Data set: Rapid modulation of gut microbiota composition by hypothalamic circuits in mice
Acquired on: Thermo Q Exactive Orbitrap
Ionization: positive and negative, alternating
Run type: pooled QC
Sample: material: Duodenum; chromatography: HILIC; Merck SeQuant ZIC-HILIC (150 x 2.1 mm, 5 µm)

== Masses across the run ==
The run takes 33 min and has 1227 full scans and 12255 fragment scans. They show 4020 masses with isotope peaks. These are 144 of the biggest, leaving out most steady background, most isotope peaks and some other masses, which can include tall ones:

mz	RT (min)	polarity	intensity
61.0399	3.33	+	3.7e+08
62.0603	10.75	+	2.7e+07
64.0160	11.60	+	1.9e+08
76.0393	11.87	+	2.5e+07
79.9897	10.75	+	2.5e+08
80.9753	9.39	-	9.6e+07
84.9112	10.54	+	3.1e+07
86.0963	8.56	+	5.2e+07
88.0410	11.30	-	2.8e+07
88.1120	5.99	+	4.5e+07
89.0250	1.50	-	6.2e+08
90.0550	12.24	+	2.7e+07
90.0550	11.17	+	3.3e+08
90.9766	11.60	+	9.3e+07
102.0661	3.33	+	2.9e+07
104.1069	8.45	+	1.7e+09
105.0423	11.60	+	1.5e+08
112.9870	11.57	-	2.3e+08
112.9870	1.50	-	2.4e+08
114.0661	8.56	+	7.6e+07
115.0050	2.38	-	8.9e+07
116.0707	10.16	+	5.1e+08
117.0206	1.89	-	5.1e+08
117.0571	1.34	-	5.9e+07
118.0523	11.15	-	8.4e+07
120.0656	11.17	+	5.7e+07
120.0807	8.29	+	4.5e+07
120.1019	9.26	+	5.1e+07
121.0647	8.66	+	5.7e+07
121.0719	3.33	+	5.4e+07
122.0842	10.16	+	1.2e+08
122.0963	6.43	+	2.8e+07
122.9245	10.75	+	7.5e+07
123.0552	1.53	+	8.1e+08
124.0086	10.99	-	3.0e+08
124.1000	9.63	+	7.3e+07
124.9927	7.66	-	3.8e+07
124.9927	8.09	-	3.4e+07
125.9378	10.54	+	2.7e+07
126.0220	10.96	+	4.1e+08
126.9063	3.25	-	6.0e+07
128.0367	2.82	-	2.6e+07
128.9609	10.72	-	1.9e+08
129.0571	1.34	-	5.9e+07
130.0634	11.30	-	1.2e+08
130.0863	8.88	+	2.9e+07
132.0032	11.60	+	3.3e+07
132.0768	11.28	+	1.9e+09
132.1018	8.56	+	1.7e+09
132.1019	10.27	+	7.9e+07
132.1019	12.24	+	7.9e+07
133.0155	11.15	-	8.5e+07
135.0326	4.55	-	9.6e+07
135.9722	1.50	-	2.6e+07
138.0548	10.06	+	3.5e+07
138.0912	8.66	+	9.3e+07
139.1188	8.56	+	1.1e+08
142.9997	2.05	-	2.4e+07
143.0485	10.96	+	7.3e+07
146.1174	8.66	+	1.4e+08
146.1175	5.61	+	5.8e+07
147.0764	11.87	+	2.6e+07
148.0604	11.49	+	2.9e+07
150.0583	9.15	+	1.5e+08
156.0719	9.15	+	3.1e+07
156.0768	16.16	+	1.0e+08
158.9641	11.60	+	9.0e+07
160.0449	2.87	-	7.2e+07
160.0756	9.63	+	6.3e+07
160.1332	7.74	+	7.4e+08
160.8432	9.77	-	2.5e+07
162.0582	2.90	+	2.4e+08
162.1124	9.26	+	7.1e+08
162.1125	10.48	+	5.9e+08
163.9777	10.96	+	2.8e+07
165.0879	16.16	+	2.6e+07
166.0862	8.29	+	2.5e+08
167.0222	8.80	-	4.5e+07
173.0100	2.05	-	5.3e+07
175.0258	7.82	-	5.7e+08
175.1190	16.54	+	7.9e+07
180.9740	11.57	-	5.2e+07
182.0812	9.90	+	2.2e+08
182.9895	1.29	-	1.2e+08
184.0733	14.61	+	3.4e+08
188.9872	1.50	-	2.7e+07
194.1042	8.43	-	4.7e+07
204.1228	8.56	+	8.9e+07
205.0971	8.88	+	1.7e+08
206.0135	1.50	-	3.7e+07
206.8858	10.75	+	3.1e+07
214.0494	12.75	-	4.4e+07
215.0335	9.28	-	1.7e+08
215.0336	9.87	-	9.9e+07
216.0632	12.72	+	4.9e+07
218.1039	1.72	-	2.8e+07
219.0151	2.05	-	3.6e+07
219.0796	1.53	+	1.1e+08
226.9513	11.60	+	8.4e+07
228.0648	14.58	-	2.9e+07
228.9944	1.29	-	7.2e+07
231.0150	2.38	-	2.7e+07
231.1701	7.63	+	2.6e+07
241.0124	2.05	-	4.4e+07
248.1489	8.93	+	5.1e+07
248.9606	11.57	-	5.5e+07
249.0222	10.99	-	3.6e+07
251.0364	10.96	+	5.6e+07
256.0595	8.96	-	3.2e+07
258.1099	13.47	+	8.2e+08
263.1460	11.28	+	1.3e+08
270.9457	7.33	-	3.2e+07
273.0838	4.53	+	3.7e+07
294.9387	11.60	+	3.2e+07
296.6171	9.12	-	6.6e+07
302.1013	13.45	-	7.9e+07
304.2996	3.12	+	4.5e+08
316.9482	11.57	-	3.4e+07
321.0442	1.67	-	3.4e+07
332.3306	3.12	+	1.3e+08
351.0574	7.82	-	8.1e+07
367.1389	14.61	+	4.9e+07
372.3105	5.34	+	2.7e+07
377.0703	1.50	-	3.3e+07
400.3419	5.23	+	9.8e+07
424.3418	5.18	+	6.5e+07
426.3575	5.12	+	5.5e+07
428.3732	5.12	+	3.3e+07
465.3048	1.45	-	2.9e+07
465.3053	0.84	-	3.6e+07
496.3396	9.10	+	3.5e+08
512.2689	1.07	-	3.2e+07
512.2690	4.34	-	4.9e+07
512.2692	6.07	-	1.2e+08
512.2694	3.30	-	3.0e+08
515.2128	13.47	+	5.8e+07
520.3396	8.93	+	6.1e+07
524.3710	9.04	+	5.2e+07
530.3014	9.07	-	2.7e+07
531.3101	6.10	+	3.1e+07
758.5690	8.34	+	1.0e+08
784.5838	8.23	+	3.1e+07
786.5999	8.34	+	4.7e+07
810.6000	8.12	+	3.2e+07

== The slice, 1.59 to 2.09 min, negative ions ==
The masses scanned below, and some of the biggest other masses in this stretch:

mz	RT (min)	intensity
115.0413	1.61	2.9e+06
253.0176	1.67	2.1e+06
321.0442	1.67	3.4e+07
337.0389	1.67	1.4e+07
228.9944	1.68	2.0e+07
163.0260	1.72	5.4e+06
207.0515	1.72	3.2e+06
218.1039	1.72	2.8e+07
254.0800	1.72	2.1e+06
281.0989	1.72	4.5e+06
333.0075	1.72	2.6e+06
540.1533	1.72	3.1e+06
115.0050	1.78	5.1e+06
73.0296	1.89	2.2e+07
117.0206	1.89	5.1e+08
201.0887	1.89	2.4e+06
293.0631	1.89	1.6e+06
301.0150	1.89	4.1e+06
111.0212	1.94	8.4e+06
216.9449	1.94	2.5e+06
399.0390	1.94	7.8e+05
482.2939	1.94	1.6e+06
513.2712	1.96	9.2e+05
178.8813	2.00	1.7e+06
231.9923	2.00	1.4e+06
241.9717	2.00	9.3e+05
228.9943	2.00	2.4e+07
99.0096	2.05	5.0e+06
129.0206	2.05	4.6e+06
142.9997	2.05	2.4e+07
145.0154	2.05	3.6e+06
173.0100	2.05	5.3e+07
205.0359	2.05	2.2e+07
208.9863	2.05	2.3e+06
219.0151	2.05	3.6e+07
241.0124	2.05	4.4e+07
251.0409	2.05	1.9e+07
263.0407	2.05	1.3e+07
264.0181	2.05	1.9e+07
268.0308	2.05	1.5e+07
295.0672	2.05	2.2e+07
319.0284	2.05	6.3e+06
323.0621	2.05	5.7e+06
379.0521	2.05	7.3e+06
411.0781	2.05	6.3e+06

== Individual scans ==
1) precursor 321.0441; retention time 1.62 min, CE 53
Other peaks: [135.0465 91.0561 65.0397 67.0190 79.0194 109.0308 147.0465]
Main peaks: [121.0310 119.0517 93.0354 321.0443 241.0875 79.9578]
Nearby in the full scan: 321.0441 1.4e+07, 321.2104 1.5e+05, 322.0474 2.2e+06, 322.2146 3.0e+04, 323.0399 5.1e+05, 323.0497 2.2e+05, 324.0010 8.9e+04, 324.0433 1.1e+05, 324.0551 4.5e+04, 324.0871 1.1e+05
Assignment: Composition C15H13O6S-; not identified further.

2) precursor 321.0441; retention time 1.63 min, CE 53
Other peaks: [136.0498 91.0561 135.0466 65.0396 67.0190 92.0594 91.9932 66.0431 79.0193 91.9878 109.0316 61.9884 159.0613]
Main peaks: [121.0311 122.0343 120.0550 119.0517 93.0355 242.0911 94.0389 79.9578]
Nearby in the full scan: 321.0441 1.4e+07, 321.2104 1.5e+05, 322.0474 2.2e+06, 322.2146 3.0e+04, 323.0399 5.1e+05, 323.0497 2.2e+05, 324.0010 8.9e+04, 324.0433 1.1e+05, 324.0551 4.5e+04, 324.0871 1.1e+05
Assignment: Likely formula C15H14O6S ([M-H]-, ion C15H13O6S-). Some main peaks are unassigned, so the spectrum may be mixed.

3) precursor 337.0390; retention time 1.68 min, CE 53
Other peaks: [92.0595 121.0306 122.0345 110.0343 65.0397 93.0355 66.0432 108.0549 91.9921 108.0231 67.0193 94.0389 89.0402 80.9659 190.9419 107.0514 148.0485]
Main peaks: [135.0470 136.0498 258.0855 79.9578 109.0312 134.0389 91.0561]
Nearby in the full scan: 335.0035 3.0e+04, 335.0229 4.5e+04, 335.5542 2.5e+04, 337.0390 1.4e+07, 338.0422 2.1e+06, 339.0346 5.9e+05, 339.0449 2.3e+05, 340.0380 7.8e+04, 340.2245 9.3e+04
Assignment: Composition C15H13O7S-; not identified further. A better scan would help confirm this. Some main peaks are unassigned, so the spectrum may be mixed.

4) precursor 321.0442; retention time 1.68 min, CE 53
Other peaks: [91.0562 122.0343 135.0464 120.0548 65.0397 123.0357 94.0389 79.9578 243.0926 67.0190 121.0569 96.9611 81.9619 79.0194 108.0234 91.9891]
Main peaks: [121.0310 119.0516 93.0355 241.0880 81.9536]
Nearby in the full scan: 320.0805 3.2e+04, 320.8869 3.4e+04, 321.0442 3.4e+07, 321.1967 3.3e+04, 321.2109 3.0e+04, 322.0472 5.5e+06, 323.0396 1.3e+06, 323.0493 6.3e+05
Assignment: Composition C15H13O6S-; not identified further.

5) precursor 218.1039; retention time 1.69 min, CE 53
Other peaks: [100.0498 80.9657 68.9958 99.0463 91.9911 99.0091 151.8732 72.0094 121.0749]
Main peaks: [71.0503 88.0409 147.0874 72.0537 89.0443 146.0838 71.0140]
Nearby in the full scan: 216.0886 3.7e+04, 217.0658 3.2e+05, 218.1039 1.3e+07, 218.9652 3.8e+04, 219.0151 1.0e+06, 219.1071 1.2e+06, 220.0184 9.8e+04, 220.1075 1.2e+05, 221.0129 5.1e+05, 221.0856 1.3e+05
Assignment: Likely pantothenic acid, CC(C)(CO)C(O)C(=O)NCCC(=O)O (C9H17NO5, [M-H]-).

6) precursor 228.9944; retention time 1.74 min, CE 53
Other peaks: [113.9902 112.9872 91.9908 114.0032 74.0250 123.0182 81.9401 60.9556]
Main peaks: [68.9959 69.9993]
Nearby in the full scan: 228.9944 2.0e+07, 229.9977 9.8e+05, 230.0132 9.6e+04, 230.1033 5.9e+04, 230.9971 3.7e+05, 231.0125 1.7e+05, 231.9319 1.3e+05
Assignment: Composition C4H3F6O4-; not identified further. A better scan would help confirm this.
Fragment ions:
68.9959 CF3-

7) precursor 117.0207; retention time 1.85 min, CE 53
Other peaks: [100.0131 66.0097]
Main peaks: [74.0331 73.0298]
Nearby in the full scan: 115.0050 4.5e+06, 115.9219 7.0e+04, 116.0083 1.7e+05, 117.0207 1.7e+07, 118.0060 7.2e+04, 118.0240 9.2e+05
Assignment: Reads as inorganic or metal-containing ion. A better scan would help confirm this.

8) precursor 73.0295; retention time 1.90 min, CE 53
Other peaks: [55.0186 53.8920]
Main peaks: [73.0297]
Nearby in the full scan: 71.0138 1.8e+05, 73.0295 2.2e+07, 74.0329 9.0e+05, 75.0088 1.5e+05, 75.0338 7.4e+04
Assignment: Tentative composition C3H5O2-.
Possible structures for C3H6O2 [M-H]- (probability):
propionate, CCC(=O)O: 0.20
Hydroxyacetone, CC(=O)CO: 0.08
other: 0.72
Fragment ions:
55.0186 C3H3O- (H2O lost)
73.0297 precursor

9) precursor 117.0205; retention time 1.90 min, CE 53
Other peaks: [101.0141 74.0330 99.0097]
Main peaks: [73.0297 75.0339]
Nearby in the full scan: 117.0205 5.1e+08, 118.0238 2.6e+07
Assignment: Precursor loses CO2 to 73.0297. By mass alone: 73.0297 C3H5O2-. No confident formula. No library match.

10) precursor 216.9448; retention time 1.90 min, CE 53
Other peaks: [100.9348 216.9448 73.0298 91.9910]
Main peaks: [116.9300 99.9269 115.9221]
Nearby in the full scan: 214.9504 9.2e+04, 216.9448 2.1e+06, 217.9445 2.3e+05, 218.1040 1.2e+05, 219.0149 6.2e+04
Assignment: Reads as inorganic or metal-containing ion.

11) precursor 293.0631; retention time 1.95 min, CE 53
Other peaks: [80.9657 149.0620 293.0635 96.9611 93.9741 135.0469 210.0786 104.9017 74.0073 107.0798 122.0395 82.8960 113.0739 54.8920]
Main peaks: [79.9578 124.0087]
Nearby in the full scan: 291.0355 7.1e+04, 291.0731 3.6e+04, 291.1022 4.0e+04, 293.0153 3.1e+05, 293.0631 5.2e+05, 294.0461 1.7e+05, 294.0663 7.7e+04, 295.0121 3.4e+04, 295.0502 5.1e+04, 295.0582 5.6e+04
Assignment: Tentative formulas, best first: C10H17N2O4S2-, score 0.17. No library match.

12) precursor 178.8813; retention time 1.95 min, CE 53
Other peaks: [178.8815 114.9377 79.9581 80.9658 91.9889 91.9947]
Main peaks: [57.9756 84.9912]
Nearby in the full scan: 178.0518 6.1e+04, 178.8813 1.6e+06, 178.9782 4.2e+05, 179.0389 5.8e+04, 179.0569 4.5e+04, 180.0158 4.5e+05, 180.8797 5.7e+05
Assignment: Reads as inorganic or metal-containing ion.

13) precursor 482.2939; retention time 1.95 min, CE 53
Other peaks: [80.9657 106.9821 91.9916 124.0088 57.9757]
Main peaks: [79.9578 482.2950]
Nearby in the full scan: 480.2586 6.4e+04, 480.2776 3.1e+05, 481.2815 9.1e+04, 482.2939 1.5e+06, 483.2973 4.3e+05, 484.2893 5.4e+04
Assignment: Likely formula C26H45NO5S ([M-H]-, ion C26H44NO5S-). Class: Steroids and steroid derivatives.
Possible structures for C26H45NO5S [M-H]- (probability):
CC(CCC(=O)O)C1CCC2C3CCC4CC(NCCS(=O)(=O)O)CCC4(C)C3CCC12C: 0.16
CC(CCC(=O)NCCS(=O)(=O)O)C1CCC2C3C(O)CC4CCCCC4(C)C3CCC12C: 0.12
Taurolithocholic acid, CC(CCC(=O)NCCS(=O)(=O)O)C1CCC2C3CCC4CC(O)CCC4(C)C3CCC12C: 0.05
other: 0.67
Fragment ions:
80.9657 HO3S-
482.2950 precursor

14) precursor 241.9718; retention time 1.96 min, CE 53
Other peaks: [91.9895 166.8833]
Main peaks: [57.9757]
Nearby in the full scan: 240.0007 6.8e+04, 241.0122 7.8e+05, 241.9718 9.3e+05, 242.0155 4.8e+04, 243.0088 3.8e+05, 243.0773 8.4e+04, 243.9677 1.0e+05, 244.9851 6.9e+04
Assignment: Reads as inorganic or metal-containing ion.

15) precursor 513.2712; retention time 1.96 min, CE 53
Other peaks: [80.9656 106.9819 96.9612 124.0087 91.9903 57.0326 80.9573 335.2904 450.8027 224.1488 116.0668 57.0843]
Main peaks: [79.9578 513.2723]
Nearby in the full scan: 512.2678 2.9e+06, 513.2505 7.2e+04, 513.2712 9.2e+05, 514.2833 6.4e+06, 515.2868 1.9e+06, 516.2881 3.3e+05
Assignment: Likely formula C26H43NO7S ([M-H]-, ion C26H42NO7S-). What was isolated is the M+1 isotope of that ion.

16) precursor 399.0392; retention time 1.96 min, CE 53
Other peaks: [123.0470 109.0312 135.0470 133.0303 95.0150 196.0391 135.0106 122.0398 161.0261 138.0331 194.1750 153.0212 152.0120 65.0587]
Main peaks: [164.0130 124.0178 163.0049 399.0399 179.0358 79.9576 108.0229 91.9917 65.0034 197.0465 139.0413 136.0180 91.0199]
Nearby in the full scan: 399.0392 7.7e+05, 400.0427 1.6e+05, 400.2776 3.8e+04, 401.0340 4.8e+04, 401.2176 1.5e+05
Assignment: Likely formula C16H16O10S ([M-H]-, ion C16H15O10S-).

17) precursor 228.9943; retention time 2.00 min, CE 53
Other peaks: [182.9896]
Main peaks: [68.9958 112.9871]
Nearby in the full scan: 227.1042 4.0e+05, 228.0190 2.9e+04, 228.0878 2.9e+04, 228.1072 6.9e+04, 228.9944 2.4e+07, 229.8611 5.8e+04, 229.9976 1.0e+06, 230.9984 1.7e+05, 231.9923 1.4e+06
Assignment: Composition C4H3F6O4-; not identified further.
Fragment ions:
68.9958 CF3-
182.9896 C3HF6O2- (CH2O2 lost)

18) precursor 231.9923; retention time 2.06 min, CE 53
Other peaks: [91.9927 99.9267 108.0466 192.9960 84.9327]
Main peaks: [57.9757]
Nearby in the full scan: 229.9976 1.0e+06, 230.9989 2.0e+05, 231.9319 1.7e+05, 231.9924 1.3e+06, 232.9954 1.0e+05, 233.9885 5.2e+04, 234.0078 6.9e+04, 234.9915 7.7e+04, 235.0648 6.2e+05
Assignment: Tentative formulas, best first: C7H6NO6S-, score 0.55. If right, neutral C7H7NO6S, [M-H]-. If C7H6NO6S-: assigned ions: 108.0466 C6H6NO-, 57.9757 CNS-. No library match.

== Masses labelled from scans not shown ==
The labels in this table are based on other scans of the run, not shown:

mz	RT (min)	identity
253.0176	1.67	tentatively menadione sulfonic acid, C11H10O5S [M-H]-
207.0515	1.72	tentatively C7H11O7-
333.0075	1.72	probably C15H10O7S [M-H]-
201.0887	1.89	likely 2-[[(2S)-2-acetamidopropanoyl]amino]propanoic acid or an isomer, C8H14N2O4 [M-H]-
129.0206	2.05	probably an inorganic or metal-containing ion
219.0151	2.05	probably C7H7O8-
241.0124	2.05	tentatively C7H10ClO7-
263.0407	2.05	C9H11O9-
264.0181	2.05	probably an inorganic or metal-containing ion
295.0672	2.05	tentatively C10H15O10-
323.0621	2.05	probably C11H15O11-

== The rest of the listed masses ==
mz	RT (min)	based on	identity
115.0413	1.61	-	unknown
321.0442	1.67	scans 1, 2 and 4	probably C15H14O6S [M-H]- (the spectrum may be mixed)
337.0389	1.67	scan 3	probably C15H13O7S- (the spectrum may be mixed)
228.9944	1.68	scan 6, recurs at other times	probably C4H3F6O4- (perhaps background, or a peak's tail)
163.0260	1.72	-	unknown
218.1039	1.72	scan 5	likely pantothenic acid, C9H17NO5 [M-H]-
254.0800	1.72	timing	probably [M+Cl]- of the molecule that gives 218.1039 (likely pantothenic acid)
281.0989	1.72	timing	probably [M+NO3]- of the molecule that gives 218.1039 (likely pantothenic acid)
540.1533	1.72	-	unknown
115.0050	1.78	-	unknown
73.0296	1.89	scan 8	tentatively C3H5O2-
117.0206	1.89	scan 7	probably an inorganic or metal-containing ion
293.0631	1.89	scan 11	unknown
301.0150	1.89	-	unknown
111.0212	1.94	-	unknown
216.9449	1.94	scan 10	probably an inorganic or metal-containing ion
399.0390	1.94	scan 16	probably C16H16O10S [M-H]-
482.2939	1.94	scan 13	probably C26H45NO5S [M-H]-
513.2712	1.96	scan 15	perhaps an isotope peak of C26H42NO7S-
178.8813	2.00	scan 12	probably an inorganic or metal-containing ion
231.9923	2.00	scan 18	unknown
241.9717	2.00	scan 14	probably an inorganic or metal-containing ion
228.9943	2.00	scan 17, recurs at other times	C4H3F6O4- (perhaps background, or a peak's tail)
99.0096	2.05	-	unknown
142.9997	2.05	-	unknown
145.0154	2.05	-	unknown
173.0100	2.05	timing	probably [M-H]- of the molecule that gives 219.0151 (C6H6O6)
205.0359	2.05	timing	probably [M-H]- of the molecule that gives 241.0124 (tentatively C7H10O7)
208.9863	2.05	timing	probably [M+Cl]- of the molecule that gives 219.0151 (C6H6O6)
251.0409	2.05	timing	probably [M+HCOO]- of the molecule that gives 241.0124 (tentatively C7H10O7)
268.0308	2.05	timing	probably [M+NO3]- of the molecule that gives 241.0124 (tentatively C7H10O7)
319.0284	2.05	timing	probably [M+CF3COO]- of the molecule that gives 241.0124 (tentatively C7H10O7)
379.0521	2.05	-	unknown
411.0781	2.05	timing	probably [2M-H]- of the molecule that gives 241.0124 (tentatively C7H10O7)

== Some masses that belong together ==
- At 1.72 min, 3 masses probably come from one molecule, likely pantothenic acid (C9H17NO5): 218.1039 [M-H]-, 254.0800 [M+Cl]- and 281.0989 [M+NO3]-.
- At 2.05 min, 6 masses probably come from one molecule, C7H10O7: 241.0124 [M+Cl]-, 205.0359 [M-H]-, 251.0409 [M+HCOO]-, 268.0308 [M+NO3]-, 319.0284 [M+CF3COO]- and 411.0781 [2M-H]-.
- At 2.05 min, 3 masses probably come from one molecule, C6H6O6: 219.0151 [M+HCOO]-, 173.0100 [M-H]- and 208.9863 [M+Cl]-.